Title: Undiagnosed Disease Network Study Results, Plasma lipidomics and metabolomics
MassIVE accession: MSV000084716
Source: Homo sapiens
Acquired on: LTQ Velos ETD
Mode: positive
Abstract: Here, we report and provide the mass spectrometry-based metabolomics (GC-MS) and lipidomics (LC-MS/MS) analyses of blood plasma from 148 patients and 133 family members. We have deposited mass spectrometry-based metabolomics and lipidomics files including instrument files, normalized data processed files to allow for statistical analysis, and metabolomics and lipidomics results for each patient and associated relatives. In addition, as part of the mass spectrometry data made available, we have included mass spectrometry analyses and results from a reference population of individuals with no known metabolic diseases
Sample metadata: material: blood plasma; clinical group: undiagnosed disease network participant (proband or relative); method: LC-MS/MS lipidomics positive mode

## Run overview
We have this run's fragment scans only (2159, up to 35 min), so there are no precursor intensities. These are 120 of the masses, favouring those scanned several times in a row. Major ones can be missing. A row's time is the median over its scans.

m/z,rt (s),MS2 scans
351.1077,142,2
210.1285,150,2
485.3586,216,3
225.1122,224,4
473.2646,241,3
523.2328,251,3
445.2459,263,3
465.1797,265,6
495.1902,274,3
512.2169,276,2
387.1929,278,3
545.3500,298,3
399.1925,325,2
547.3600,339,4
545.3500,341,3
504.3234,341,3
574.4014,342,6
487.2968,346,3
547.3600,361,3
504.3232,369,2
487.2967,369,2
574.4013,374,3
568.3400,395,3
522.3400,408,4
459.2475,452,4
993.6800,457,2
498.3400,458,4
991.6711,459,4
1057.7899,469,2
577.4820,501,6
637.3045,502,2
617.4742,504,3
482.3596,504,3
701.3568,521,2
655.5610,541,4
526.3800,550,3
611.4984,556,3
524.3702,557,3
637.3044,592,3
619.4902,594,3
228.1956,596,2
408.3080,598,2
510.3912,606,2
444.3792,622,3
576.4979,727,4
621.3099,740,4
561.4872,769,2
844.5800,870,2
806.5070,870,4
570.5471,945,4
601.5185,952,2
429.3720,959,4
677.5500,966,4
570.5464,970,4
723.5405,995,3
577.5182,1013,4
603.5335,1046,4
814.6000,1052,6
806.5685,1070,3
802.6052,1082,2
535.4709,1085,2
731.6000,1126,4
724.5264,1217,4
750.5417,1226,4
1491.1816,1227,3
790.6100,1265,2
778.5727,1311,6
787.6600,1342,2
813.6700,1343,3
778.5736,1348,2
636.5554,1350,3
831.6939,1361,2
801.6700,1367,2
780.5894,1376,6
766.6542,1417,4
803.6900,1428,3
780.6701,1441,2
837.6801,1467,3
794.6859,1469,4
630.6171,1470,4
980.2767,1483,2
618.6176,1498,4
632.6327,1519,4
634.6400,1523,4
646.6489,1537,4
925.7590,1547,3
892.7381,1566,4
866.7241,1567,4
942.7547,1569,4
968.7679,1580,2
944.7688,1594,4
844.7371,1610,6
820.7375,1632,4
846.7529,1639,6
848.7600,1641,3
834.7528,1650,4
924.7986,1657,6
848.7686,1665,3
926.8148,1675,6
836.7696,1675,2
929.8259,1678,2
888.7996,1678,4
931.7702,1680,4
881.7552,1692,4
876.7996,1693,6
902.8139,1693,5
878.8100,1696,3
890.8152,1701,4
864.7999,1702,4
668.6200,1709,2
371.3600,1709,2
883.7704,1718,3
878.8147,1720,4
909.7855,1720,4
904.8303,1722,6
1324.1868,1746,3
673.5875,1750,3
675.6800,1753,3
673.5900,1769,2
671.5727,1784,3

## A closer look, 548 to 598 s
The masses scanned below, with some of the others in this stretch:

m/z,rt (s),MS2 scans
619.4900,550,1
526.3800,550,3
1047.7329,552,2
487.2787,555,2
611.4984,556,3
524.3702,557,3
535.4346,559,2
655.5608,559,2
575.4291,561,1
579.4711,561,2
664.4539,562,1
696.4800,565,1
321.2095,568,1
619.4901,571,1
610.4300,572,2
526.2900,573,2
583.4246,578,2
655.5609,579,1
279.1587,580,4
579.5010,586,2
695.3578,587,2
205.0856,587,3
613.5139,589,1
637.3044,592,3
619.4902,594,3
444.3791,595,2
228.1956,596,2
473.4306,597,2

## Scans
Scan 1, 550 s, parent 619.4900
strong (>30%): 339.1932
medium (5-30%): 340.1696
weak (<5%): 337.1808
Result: Ion formula probably C36H68NaO6+. This scan alone may not settle the call. Confidence 0.73.

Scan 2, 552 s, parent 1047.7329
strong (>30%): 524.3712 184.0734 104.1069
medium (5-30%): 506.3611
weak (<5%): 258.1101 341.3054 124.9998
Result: Composition C52H109N2O14P2+; not identified further. Confidence 0.99.
Annotated peaks: 104.1069: C5H14NO+; 184.0734: C5H15NO4P+

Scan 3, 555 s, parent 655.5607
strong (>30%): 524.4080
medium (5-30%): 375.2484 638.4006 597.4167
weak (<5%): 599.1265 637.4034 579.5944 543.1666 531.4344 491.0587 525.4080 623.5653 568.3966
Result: Formula candidates: C38H75N2O6+ 0.13. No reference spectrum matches.

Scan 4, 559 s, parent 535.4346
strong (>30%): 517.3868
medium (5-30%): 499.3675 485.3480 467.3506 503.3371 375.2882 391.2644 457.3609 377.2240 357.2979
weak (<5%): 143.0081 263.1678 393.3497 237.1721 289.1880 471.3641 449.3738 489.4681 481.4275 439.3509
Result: Ion formula probably C33H59O5+. This scan alone may not settle the call. Much of the strong signal is not assigned to this ion.

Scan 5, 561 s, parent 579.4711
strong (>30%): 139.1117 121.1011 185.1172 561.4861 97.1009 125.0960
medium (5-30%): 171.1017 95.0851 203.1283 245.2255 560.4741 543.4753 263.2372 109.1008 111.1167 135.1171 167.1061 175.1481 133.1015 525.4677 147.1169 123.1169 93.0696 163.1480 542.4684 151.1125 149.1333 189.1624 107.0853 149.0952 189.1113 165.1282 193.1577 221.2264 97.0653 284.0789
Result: By mass alone: 171.1017 C9H15O3+, 163.1480 C12H19+, 147.1169 C11H15+, 139.1117 C9H15O+, 135.1171 C10H15+, 133.1015 C10H13+, 125.0960 C8H13O+, 123.1169 C9H15+, 121.1011 C9H13+, 111.1167 C8H15+, 109.1008 C8H13+, 107.0853 C8H11+, 97.1009 C7H13+, 97.0653 C6H9O+, 95.0851 C7H11+, 93.0696 C7H9+. Formula candidates: C34H63N2O5+ 0.34. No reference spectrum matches.

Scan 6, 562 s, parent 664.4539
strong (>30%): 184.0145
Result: Ion formula probably C34H67NO9P+. Confidence 0.82. Class: Glycerophospholipids. This scan alone may not settle the call.

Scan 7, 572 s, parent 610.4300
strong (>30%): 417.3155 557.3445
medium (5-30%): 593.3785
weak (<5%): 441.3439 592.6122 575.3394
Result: Composition C34H60NO8+; not identified further. This scan alone may not settle the call. Much of the strong signal is not assigned to this ion.

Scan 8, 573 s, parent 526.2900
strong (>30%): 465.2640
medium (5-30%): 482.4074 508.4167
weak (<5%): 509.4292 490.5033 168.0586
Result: Formula candidates: C29H40N3O6+ 0.10. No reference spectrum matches.

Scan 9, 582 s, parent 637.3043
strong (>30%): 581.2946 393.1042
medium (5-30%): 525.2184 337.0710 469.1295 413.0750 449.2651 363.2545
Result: Ion formula probably C33H51O8P2+. This scan alone may not settle the call.

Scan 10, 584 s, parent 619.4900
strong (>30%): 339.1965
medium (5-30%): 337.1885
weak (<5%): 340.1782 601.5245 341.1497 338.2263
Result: Ion formula probably C36H68NaO6+. This scan alone may not settle the call.

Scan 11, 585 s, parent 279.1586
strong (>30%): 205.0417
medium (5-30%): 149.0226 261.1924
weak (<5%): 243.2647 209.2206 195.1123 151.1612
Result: Composition C16H23O4+; not identified further. This scan alone may not settle the call. Much of the strong signal is not assigned to this ion.

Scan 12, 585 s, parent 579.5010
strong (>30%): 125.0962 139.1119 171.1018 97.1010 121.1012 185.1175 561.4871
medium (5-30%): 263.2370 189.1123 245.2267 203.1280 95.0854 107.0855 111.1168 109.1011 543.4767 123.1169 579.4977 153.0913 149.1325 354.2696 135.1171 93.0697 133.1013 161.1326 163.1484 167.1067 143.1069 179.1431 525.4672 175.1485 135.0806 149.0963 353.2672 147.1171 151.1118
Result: By mass alone: 171.1018 C9H15O3+, 163.1484 C12H19+, 161.1326 C12H17+, 153.0913 C9H13O2+, 151.1118 C10H15O+, 149.1325 C11H17+, 149.0963 C10H13O+, 147.1171 C11H15+, 143.1069 C8H15O2+, 139.1119 C9H15O+, 135.1171 C10H15+, 135.0806 C9H11O+, 133.1013 C10H13+, 125.0962 C8H13O+, 123.1169 C9H15+, 121.1012 C9H13+, 111.1168 C8H15+, 109.1011 C8H13+, 107.0855 C8H11+, 97.1010 C7H13+, 95.0854 C7H11+, 93.0697 C7H9+. No confident formula. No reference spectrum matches.

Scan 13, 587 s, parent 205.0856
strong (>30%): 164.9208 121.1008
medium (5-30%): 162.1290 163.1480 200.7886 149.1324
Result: Ion formula probably C12H13O3+. This scan alone may not settle the call.

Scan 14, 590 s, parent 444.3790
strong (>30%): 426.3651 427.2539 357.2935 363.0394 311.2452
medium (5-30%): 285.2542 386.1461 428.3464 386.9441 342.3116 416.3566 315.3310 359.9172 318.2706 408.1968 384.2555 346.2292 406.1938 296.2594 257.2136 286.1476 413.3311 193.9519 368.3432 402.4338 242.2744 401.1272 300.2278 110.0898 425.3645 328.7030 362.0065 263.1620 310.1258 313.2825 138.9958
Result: Likely siloxane background ion. This scan alone may not settle the call. Confidence 0.93.

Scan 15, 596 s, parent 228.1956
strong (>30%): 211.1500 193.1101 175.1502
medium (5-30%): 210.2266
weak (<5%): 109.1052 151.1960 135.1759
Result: Composition C13H26NO2+; not identified further. This scan alone may not settle the call. Much of the strong signal is not assigned to this ion.

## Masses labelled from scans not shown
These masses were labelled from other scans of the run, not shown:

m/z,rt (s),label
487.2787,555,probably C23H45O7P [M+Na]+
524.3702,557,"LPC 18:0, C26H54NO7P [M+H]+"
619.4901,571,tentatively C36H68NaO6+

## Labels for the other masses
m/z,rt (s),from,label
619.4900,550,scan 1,tentatively C36H68NaO6+
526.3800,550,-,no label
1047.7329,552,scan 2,C52H109N2O14P2+
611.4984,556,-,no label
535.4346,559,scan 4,tentatively C33H59O5+ (the spectrum may be mixed)
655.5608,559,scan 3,no label
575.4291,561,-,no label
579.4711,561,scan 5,no label
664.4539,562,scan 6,tentatively C34H67NO9P+
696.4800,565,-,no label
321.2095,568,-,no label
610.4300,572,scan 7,probably C34H60NO8+ (the spectrum may be mixed)
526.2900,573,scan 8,no label
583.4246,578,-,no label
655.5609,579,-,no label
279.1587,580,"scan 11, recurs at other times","probably C16H23O4+ (the spectrum may be mixed) (perhaps background, or a peak's tail)"
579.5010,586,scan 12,no label
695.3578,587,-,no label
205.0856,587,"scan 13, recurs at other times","tentatively C12H13O3+ (perhaps background, or a peak's tail)"
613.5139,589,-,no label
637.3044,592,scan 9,tentatively C33H51O8P2+
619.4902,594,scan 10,tentatively C36H68NaO6+
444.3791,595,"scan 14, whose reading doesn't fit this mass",no label
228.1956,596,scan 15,probably C13H26NO2+ (the spectrum may be mixed)
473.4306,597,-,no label